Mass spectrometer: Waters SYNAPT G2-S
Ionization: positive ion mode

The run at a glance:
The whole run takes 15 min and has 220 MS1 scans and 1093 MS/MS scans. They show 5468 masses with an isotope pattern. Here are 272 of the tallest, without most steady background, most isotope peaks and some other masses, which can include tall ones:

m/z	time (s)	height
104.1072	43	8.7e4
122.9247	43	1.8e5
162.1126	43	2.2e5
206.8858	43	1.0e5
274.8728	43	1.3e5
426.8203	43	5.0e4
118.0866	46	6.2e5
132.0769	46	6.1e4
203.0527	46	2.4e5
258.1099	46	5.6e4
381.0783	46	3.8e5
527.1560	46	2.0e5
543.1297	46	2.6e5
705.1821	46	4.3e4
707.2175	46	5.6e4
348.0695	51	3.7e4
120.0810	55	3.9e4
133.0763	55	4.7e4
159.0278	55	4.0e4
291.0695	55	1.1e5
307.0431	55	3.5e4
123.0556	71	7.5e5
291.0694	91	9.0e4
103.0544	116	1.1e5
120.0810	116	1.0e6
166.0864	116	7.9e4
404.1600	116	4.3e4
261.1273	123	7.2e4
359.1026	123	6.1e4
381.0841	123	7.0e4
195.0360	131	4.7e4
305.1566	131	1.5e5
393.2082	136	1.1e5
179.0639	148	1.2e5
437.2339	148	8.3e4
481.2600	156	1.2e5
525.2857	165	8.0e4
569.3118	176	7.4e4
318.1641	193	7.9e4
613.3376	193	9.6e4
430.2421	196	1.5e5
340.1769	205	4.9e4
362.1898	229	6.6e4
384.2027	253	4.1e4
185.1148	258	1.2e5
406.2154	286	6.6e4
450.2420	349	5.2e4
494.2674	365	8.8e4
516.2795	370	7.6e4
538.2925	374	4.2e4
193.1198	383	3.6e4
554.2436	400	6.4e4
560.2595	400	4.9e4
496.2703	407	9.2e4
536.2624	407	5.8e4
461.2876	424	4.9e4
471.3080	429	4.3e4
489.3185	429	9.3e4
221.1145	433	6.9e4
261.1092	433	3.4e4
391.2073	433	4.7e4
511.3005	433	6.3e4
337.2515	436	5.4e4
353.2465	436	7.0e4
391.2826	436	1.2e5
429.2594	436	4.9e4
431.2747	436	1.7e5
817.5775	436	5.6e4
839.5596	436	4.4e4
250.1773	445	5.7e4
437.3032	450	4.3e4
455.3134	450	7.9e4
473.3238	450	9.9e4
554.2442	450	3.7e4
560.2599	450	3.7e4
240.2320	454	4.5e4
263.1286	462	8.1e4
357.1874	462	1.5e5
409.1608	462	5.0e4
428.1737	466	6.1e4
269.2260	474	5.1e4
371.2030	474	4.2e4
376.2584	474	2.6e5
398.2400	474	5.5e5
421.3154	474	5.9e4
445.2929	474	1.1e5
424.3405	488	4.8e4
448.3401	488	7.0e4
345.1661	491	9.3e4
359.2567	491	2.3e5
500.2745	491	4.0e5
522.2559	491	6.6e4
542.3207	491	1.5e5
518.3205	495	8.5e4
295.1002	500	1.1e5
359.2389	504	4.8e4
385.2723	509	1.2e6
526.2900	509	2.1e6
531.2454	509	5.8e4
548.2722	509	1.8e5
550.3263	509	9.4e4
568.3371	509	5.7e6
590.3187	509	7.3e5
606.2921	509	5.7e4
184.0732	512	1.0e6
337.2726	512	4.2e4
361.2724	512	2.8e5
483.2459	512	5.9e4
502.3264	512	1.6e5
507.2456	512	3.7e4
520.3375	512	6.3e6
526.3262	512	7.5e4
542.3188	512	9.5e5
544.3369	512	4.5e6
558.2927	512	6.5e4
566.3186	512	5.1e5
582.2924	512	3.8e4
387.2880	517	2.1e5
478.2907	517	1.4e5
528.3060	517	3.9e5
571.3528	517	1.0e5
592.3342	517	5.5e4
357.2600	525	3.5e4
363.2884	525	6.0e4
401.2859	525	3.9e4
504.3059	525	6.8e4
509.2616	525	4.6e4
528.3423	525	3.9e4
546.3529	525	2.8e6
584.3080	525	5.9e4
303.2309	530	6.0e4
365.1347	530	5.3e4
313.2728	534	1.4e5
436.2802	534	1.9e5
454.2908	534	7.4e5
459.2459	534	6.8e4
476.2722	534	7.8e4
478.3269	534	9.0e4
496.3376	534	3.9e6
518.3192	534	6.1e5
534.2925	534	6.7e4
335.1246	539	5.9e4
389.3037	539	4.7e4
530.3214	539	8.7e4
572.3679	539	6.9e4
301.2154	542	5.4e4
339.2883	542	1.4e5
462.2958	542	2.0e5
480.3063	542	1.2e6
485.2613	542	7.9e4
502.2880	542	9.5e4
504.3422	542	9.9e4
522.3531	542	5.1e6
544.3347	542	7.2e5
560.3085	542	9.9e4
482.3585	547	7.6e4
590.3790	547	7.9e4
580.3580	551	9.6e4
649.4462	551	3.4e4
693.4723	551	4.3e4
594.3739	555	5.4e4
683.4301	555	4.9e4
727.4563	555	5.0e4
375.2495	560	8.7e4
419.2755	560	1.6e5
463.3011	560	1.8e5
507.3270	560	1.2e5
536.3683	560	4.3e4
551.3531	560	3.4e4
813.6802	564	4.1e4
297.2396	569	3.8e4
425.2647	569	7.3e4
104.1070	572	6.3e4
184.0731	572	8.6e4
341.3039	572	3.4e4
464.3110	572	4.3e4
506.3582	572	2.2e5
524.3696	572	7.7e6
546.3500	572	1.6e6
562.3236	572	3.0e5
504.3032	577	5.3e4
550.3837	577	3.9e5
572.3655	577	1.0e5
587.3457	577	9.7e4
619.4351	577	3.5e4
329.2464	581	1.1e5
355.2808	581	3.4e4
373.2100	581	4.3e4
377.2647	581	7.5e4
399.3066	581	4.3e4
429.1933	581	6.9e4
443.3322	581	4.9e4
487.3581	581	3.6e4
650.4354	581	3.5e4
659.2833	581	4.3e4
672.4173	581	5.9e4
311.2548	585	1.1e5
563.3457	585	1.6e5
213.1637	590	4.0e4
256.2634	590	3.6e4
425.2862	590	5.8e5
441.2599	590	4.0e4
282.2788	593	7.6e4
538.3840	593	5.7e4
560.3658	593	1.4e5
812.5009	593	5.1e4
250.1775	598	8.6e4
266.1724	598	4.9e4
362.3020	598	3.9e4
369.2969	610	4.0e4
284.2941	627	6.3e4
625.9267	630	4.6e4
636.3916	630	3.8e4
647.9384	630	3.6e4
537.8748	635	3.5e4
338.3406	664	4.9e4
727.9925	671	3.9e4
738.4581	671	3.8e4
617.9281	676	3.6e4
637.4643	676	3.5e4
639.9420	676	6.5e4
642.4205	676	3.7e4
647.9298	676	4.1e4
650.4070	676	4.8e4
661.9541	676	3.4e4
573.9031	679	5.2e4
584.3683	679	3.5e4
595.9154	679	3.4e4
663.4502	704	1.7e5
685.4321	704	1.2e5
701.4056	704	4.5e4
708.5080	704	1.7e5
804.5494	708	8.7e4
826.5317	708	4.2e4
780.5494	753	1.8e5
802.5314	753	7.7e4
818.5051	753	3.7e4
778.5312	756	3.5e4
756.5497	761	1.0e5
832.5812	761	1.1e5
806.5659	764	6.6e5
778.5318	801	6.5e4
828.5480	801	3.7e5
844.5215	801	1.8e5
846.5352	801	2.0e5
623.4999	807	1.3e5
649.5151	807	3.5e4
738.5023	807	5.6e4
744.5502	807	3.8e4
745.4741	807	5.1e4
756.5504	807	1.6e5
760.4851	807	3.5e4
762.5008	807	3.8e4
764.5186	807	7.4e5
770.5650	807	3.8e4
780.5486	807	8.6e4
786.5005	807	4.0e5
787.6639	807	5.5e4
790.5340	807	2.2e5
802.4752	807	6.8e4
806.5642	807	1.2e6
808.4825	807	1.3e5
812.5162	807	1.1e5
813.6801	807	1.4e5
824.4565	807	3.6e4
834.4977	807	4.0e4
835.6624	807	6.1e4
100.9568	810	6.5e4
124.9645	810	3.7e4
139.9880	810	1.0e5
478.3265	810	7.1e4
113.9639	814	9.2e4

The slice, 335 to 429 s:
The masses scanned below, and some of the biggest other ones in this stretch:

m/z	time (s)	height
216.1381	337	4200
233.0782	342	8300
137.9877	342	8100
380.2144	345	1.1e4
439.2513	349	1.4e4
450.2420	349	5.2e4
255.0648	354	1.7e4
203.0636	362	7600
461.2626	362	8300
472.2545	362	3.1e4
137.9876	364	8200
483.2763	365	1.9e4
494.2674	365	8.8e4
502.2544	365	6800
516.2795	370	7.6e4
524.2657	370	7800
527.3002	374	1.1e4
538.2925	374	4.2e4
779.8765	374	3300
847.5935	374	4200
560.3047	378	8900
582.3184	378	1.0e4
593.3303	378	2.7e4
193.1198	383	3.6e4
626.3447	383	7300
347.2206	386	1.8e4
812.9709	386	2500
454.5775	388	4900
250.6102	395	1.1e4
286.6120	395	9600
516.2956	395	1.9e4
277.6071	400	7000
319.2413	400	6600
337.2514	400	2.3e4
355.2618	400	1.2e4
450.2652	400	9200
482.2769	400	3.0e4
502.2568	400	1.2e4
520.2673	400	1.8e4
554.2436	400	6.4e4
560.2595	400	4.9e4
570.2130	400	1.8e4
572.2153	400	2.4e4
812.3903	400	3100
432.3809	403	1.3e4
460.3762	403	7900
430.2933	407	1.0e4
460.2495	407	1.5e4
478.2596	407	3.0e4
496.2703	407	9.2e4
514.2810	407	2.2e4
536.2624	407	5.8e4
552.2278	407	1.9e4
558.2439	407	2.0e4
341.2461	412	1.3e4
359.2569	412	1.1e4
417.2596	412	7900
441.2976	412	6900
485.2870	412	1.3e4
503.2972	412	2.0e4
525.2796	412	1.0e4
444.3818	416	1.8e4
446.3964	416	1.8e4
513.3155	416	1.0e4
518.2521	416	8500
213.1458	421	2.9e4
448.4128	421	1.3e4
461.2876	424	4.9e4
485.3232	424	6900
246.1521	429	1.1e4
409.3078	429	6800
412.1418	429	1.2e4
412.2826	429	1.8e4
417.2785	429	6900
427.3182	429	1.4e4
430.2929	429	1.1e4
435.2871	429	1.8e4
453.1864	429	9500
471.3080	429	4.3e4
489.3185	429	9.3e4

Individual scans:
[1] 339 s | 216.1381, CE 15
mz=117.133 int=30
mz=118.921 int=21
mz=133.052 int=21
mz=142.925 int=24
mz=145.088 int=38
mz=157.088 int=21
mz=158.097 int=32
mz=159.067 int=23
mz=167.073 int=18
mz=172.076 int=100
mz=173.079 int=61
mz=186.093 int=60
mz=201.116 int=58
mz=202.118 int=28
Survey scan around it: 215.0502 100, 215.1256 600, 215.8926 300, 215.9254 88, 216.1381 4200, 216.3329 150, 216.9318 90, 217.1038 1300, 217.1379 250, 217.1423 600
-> Tentative composition C14H18NO+. A better scan would help confirm this.

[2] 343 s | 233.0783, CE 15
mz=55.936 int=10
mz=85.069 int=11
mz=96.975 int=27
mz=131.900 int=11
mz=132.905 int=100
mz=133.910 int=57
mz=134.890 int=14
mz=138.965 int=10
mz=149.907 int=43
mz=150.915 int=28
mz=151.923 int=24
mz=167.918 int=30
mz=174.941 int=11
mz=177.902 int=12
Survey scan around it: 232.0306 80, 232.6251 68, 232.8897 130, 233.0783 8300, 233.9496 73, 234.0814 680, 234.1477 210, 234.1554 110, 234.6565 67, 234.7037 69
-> Reads as inorganic or metal-containing ion. A better scan would help confirm this.

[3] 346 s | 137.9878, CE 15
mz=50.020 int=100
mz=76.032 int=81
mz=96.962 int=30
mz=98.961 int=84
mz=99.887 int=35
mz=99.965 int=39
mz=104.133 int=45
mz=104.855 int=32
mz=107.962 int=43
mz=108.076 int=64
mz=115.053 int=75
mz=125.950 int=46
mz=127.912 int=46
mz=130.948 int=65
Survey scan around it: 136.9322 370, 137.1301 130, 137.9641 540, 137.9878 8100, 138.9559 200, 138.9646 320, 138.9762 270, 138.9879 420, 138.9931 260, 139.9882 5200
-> Reads as inorganic or metal-containing ion. A better scan would help confirm this.

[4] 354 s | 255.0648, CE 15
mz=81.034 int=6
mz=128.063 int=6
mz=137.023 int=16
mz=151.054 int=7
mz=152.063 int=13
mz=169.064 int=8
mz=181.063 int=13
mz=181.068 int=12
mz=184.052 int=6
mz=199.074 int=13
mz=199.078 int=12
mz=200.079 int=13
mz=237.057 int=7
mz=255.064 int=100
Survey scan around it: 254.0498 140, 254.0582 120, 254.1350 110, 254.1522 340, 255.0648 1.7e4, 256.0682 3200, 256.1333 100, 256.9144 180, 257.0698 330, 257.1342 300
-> [M+H]+ of C15H10O4; a weak lead is Daidzein, O=c1c(-c2ccc(O)cc2)coc2cc(O)ccc12 or something close to it.

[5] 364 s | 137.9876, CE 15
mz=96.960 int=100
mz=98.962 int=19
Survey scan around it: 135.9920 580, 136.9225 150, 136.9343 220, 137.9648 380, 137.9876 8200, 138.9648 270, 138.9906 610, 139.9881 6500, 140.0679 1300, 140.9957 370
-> Reads as inorganic or metal-containing ion. A better scan would help confirm this.

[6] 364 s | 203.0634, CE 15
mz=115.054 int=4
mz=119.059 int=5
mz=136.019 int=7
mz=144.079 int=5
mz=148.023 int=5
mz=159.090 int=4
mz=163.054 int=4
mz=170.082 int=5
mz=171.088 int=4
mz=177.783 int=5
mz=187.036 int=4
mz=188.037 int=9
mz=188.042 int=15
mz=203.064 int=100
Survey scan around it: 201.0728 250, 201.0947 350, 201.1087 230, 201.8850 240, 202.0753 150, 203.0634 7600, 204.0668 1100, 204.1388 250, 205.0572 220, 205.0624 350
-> Tentative composition C11H11N2S+. The call may need more than this one scan.

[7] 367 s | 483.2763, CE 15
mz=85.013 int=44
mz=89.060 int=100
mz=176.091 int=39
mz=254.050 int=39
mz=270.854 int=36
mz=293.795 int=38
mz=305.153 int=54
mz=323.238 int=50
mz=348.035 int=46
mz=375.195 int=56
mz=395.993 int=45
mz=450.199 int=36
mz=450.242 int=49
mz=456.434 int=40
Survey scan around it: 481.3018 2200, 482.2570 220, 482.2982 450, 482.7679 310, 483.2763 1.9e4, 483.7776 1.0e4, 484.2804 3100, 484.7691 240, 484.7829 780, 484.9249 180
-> Unknown.

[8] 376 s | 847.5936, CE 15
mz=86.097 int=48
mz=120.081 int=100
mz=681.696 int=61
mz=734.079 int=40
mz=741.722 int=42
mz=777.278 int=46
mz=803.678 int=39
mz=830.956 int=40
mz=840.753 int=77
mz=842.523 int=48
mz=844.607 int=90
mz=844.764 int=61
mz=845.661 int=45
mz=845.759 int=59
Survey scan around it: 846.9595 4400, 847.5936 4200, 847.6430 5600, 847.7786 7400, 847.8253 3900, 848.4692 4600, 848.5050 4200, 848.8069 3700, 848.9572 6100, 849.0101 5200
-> Tentative composition C48H84N2O8P+. This ion alone may not settle the call. Some main peaks are unassigned, so the spectrum may be mixed. The spectrum may be mixed.

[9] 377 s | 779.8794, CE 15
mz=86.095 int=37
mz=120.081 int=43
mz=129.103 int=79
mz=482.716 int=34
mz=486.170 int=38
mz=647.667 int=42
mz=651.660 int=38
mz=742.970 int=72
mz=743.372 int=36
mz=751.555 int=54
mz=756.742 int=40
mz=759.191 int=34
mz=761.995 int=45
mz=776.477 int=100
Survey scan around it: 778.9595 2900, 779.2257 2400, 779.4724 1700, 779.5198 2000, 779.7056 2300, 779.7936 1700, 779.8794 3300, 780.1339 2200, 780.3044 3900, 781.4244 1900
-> Unassigned. The spectrum may be mixed.

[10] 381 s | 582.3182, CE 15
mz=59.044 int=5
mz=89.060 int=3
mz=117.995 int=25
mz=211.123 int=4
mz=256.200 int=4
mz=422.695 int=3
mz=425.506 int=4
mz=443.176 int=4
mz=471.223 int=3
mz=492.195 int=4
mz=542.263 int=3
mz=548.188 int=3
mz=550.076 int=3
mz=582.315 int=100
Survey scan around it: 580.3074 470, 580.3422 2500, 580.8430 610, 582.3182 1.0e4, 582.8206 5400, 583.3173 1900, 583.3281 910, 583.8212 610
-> Unknown.

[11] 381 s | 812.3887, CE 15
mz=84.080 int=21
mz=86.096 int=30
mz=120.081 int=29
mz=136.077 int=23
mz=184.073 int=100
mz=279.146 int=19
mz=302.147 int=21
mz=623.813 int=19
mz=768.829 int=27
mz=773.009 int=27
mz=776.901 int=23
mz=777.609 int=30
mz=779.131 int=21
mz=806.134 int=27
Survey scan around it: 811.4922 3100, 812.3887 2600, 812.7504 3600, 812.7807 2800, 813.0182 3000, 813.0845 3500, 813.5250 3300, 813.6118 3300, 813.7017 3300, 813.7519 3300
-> No annotation. The spectrum may be mixed.

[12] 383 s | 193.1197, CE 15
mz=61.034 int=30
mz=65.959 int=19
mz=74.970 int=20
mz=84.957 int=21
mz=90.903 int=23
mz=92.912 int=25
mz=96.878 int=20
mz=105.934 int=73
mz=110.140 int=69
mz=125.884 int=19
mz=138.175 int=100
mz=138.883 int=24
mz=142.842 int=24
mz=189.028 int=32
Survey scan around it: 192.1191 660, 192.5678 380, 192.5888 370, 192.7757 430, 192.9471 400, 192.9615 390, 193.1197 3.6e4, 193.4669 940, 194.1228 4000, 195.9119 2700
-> Unknown.

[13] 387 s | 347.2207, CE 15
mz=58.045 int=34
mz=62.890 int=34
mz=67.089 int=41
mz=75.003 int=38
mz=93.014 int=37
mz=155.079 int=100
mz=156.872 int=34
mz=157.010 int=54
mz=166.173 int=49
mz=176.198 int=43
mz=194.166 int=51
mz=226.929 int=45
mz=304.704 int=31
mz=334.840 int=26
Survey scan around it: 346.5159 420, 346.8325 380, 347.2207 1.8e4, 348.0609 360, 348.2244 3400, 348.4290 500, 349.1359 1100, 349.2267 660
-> Unassigned.

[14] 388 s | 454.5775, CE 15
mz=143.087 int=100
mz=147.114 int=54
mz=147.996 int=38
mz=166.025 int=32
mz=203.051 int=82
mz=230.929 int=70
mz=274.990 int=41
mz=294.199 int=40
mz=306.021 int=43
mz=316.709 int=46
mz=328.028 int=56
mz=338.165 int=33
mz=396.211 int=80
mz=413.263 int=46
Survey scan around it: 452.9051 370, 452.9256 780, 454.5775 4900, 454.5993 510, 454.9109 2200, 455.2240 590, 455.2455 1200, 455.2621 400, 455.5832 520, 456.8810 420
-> Unknown. The spectrum may be mixed.

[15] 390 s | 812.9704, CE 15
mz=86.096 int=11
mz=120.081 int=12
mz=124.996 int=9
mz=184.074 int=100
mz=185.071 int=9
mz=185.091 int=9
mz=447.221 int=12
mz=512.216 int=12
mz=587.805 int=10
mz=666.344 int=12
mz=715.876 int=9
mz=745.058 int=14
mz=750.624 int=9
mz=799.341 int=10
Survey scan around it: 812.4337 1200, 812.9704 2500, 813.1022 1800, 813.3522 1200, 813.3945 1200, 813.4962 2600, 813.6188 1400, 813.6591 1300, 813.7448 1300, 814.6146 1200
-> Unassigned. The spectrum may be mixed.

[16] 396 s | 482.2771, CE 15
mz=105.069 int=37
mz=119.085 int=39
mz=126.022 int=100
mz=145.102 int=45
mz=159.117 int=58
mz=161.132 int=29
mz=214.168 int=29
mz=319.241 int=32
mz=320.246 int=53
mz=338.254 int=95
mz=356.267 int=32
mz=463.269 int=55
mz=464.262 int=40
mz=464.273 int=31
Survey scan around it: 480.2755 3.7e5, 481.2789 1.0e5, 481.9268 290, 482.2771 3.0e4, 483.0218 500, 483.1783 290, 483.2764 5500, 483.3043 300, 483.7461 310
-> Unknown.

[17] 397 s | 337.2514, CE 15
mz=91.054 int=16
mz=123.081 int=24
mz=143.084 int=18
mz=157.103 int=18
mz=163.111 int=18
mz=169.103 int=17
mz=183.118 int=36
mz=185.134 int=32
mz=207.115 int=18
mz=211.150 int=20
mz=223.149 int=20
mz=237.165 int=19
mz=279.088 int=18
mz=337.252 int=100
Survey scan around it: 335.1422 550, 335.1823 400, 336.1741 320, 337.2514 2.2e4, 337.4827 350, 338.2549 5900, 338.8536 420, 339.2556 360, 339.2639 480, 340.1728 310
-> Tentative composition C24H33O+. This ion alone may not settle the call.

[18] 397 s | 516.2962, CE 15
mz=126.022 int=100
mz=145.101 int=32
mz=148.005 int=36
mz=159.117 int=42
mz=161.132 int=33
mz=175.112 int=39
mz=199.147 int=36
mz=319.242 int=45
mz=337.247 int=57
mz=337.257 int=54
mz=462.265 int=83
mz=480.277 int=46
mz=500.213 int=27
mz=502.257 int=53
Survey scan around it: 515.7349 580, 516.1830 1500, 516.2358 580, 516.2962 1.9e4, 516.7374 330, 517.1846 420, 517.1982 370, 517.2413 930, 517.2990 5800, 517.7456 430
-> Likely taurohyocholic acid, CC(CCC(=O)NCCS(=O)(=O)O)C1CCC2C3C(O)C(O)C4CC(O)CCC4(C)C3CCC12C or a close isomer (C26H45NO7S, [M+H]+). Likely class: Steroids and steroid derivatives.
Candidates for C26H45NO7S [M+H]+, with the chance of each: taurohyocholic acid, CC(CCC(=O)NCCS(=O)(=O)O)C1CCC2C3C(O)C(O)C4CC(O)CCC4(C)C3CCC12C: 0.31; CC(CCC(=O)NCCS(=O)(=O)O)C1CCC2C3(O)CCC4CC(O)CCC4(C)C3CC(O)C12C: 0.10; CC(CCC(=O)NCCS(=O)(=O)O)C1CCC2(O)C3C(O)CC4CC(O)CCC4(C)C3CCC12C: 0.03; not listed: 0.56
Peaks: 126.022: C2H8NO3S+; 145.101: C11H13+; 159.117: C12H15+; 161.132: C12H17+; 175.112: C12H15O+; 319.242: C24H31+; 337.257: C21H37OS+; 480.277: C26H42NO5S+ (loss of 2 H2O)

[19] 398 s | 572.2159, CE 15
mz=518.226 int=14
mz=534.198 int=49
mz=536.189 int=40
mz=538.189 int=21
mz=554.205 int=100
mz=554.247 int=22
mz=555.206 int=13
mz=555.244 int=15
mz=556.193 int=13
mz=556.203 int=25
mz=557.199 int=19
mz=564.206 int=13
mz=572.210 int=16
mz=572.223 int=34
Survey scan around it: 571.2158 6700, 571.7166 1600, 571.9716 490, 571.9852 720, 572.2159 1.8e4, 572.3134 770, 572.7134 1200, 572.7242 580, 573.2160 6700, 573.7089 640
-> No annotation.

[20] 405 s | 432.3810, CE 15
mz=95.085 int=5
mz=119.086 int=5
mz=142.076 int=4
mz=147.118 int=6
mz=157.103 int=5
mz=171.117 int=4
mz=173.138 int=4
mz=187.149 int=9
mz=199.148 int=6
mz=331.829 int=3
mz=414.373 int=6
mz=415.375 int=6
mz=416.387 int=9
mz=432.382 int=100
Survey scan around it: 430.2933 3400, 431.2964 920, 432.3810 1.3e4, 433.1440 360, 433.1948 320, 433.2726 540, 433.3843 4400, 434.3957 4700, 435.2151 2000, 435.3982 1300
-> Neutral losses: H2O to 414.373.

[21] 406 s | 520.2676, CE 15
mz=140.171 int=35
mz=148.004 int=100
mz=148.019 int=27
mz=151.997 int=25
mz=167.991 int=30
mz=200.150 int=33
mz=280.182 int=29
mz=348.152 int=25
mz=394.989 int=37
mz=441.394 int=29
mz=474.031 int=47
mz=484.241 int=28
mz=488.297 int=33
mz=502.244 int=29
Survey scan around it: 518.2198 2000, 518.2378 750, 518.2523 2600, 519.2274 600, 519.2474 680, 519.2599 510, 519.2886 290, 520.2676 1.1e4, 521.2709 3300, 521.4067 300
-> Composition C26H43NNaO6S+; not identified further. This ion alone may not settle the call.

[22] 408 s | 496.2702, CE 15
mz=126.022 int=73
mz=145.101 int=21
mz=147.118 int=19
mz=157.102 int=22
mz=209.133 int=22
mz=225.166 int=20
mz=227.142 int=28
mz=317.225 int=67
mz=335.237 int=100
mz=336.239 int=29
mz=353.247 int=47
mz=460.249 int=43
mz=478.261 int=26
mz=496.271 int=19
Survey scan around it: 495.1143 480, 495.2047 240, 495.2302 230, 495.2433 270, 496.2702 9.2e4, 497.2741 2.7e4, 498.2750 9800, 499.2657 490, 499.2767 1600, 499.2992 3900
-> Composition C26H42NO6S+; not identified further.

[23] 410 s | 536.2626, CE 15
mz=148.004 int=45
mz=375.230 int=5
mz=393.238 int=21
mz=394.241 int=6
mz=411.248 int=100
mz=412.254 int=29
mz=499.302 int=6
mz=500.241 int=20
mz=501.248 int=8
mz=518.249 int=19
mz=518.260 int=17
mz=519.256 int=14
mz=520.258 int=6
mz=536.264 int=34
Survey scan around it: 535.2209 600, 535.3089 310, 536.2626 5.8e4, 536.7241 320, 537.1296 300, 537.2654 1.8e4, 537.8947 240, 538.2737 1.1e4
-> Composition C26H43NNaO7S+; not identified further. This ion alone may not settle the call.

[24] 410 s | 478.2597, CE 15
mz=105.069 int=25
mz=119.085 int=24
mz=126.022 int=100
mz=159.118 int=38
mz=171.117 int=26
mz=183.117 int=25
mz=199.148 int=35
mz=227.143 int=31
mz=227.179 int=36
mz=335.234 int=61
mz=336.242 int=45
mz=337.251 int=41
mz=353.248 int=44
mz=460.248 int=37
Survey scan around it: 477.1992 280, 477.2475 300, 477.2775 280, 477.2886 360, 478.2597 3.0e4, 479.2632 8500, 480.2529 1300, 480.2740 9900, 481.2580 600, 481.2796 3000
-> Elutes with scan 22, and together they fit one molecule, C26H41NO6S, as [M+H]+ there and [M+H-H2O]+ here. The ion is then C26H40NO5S+.
Peaks: 105.069: C8H9+; 119.085: C9H11+; 126.022: C2H8NO3S+; 159.118: C12H15+; 171.117: C13H15+; 183.117: C14H15+; 199.148: C15H19+; 227.143: C16H19O+; 353.248: C24H33O2+

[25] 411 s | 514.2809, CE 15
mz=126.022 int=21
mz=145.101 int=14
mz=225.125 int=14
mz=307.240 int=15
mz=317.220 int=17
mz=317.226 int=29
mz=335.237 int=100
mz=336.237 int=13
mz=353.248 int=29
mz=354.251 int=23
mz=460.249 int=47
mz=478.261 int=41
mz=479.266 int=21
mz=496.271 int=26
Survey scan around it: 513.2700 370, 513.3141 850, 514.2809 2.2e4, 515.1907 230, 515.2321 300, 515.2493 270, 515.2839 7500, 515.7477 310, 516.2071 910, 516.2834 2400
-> Appears at about the same time as scan 24, and the two masses fit one molecule, C26H43NO7S, as [M+H-2H2O]+ there and [M+H]+ here. [M+H]+ of C26H43NO7S; best candidate, uncertain: 7-oxo-taurodeoxycholate, CC(CCC(=O)NCCS(=O)(=O)O)C1CCC2C3C(=O)CC4CC(O)CCC4(C)C3CC(O)C12C. Likely class: Steroids and steroid derivatives.
Candidates for C26H43NO7S [M+H]+, with the chance of each: 7-oxo-taurodeoxycholate, CC(CCC(=O)NCCS(=O)(=O)O)C1CCC2C3C(=O)CC4CC(O)CCC4(C)C3CC(O)C12C: 0.66; not listed: 0.34
Peaks: 126.022: C2H8NO3S+; 145.101: C11H13+; 317.226: C24H29+; 335.237: C24H31O+; 336.237: C20H34NOS+; 353.248: C24H33O2+; 460.249: C23H40O7S+•; 478.261: C26H40NO5S+ (loss of 2 H2O)

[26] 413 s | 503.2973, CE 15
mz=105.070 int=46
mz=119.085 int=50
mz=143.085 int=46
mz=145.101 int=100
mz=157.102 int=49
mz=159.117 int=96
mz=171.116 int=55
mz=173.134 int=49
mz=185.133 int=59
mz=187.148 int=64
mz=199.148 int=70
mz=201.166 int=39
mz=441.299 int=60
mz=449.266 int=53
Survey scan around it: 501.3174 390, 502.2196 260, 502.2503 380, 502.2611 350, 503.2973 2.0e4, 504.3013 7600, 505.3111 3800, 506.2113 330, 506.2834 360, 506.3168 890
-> Tentative composition C29H43O7+.

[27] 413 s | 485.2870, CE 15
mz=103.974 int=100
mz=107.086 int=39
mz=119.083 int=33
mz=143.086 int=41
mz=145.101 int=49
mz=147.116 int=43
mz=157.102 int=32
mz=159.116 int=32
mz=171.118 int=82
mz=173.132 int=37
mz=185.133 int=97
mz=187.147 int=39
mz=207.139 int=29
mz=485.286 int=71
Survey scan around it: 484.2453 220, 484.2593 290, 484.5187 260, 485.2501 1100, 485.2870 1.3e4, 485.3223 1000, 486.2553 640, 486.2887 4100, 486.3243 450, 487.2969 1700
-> Elutes with scan 26, and together they fit one molecule, C29H42O7, as [M+H]+ there and [M+H-H2O]+ here. Without that clue: Ranked ion formulas (unconfirmed): C29H41O6+, score 0.47.

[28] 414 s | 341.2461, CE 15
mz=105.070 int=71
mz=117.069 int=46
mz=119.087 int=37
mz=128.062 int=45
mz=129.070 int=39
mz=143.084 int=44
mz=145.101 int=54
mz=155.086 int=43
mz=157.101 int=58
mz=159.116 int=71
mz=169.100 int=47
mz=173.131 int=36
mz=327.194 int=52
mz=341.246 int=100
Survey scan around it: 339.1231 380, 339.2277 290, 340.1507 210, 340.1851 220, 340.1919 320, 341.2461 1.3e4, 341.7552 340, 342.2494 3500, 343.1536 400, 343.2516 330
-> Tentative composition C23H33O2+. The call may need more than this one scan.

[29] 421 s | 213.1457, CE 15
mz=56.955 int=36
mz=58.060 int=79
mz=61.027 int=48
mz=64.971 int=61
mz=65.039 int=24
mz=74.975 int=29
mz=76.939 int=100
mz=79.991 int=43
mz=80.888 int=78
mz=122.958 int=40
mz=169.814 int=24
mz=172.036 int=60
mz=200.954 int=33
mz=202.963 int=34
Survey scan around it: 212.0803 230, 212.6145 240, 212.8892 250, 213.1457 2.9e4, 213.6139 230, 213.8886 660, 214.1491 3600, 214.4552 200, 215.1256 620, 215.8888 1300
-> Unknown.

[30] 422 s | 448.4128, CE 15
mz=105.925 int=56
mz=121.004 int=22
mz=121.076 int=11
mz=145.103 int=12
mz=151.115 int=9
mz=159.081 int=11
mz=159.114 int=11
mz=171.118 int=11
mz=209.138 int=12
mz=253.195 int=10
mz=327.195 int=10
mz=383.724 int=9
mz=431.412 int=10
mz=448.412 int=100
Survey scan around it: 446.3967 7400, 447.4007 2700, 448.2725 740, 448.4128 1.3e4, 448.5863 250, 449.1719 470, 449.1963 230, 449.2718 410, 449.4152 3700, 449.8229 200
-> No annotation.

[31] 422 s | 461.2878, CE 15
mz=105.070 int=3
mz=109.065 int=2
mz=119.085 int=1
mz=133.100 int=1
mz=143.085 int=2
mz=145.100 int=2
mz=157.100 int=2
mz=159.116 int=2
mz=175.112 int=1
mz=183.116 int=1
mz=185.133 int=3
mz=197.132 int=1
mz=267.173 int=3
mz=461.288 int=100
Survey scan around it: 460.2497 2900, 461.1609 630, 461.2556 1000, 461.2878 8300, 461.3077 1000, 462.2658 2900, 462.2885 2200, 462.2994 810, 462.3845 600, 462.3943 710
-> Ion C27H41O6+, likely [M+H]+ of C27H40O6; structure open.
Peaks: 105.070: C8H9+; 109.065: C7H9O+; 119.085: C9H11+; 143.085: C11H11+; 145.100: C11H13+; 175.112: C12H15O+; 183.116: C14H15+; 185.133: C14H17+; 197.132: C15H17+; 461.288: precursor

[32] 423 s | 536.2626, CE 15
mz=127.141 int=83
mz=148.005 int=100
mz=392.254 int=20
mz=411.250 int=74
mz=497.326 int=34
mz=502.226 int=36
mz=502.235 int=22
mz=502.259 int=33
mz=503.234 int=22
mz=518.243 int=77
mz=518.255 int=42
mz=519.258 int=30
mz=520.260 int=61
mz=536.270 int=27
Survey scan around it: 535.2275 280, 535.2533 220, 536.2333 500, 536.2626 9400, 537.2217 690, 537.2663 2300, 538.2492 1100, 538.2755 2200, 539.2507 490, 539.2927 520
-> This mass peaks at the same time as that of scan 25, and together they fit one molecule, C26H43NO7S, as [M+H]+ there and [M+Na]+ here. That would make the ion C26H43NNaO7S+.

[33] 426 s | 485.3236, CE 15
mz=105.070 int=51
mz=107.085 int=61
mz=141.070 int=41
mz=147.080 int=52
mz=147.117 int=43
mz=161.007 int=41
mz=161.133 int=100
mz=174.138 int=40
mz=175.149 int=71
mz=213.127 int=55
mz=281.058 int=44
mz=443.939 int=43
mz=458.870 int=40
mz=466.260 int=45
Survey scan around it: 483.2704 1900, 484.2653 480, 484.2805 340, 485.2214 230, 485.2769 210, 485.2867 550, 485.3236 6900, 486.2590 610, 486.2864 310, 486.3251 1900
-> Composition C30H45O5+; not identified further.

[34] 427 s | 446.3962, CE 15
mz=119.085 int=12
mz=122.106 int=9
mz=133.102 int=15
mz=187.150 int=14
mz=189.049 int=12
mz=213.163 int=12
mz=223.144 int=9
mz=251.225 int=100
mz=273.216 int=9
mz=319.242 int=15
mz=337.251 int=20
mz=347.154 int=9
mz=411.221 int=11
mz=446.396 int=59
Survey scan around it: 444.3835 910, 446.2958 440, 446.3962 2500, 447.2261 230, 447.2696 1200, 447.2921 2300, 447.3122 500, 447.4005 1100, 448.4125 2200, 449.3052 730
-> Ranked ion formulas (unconfirmed): C29H52NO2+, score 0.32. The spectrum may be mixed.

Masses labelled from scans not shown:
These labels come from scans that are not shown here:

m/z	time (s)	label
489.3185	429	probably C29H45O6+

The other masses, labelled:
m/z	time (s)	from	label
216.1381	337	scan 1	tentatively C14H18NO+
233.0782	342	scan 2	probably an inorganic or metal-containing ion
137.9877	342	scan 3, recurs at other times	probably an inorganic or metal-containing ion (perhaps background, or a peak's tail)
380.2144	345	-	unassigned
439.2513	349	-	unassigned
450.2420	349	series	likely an ethoxylated polymer, one of a series 44.026 Da apart in neutral mass
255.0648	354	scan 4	tentatively Daidzein or an isomer, C15H10O4 [M+H]+
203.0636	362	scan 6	tentatively C11H11N2S+
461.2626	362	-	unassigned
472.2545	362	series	likely an ethoxylated polymer, one of a series 44.026 Da apart in neutral mass
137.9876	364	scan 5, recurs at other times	probably an inorganic or metal-containing ion (perhaps background, or a peak's tail)
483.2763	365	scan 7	unassigned
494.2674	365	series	likely an ethoxylated polymer, one of a series 44.026 Da apart in neutral mass
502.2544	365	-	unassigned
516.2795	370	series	likely an ethoxylated polymer, one of a series 44.026 Da apart in neutral mass
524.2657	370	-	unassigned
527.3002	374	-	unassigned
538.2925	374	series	likely an ethoxylated polymer, one of a series 44.026 Da apart in neutral mass
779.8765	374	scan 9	unassigned
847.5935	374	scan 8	tentatively C48H84N2O8P+ (the spectrum may be mixed)
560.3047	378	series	likely an ethoxylated polymer, one of a series 44.026 Da apart in neutral mass
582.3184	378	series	likely an ethoxylated polymer, one of a series 44.026 Da apart in neutral mass
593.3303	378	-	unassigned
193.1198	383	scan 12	unassigned
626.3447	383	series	likely an ethoxylated polymer, one of a series 44.026 Da apart in neutral mass
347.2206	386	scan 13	unassigned
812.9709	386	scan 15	unassigned
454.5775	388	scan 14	unassigned
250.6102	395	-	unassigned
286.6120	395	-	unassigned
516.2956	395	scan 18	likely taurohyocholic acid or an isomer, C26H45NO7S [M+H]+
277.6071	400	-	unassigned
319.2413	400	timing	probably an in-source fragment of the molecule that gives 516.2956 (likely taurohyocholic acid or an isomer)
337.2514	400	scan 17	tentatively C24H33O+
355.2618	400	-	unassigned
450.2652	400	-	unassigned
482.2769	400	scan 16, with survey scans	probably an isotope peak of 480.2754
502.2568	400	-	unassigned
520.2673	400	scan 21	probably C26H43NNaO6S+
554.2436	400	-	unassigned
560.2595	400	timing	probably [M+2Na-H]+ of the molecule that gives 516.2956 (likely taurohyocholic acid or an isomer)
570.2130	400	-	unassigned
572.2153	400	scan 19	unassigned
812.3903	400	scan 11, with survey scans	probably an isotope peak of 811.8889
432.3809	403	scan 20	unassigned
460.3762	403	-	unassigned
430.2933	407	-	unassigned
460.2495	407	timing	probably an in-source fragment of the molecule that gives 514.2810 (tentatively 7-oxo-taurodeoxycholate)
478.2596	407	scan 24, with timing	probably [M+H-2H2O]+ of the molecule that gives 514.2810 (tentatively 7-oxo-taurodeoxycholate)
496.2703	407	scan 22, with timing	probably [M+H-H2O]+ of the molecule that gives 514.2810 (tentatively 7-oxo-taurodeoxycholate)
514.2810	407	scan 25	tentatively 7-oxo-taurodeoxycholate, C26H43NO7S [M+H]+
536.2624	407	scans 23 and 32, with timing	probably [M+Na]+ of the molecule that gives 514.2810 (tentatively 7-oxo-taurodeoxycholate)
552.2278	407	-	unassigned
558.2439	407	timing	probably [M+2Na-H]+ of the molecule that gives 514.2810 (tentatively 7-oxo-taurodeoxycholate)
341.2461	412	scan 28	tentatively C23H33O2+
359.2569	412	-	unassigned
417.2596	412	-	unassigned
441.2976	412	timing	probably an in-source fragment of the molecule that gives 503.2972 (tentatively C29H42O7)
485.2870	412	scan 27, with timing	probably [M+H-H2O]+ of the molecule that gives 503.2972 (tentatively C29H42O7)
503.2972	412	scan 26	tentatively C29H43O7+, which with 525.2796, 485.2870 and 441.2976 fits [M+H]+ of C29H42O7
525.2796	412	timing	probably [M+Na]+ of the molecule that gives 503.2972 (tentatively C29H42O7)
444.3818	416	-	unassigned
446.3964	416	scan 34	unassigned
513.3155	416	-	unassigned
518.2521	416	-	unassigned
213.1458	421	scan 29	unassigned
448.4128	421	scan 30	unassigned
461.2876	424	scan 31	probably C27H40O6 [M+H]+
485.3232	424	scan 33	probably C30H45O5+
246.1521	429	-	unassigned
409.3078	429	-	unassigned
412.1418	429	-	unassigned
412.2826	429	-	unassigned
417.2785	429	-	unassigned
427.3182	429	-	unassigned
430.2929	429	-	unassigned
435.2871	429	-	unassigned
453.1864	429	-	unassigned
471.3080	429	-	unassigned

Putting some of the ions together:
- At 395 s, 3 masses probably come from one molecule, likely taurohyocholic acid or an isomer (C26H45NO7S): 516.2956 [M+H]+, 560.2595 [M+2Na-H]+ and 319.2413 fragment.
- At 407 s, 6 masses probably come from one molecule, tentatively 7-oxo-taurodeoxycholate (C26H43NO7S): 514.2810 [M+H]+, 536.2624 [M+Na]+, 496.2703 [M+H-H2O]+, 478.2596 [M+H-2H2O]+, 558.2439 [M+2Na-H]+ and 460.2495 fragment.
- At 412 s, 4 masses probably come from one molecule, C29H42O7: 503.2972 [M+H]+, 525.2796 [M+Na]+, 485.2870 [M+H-H2O]+ and 441.2976 fragment.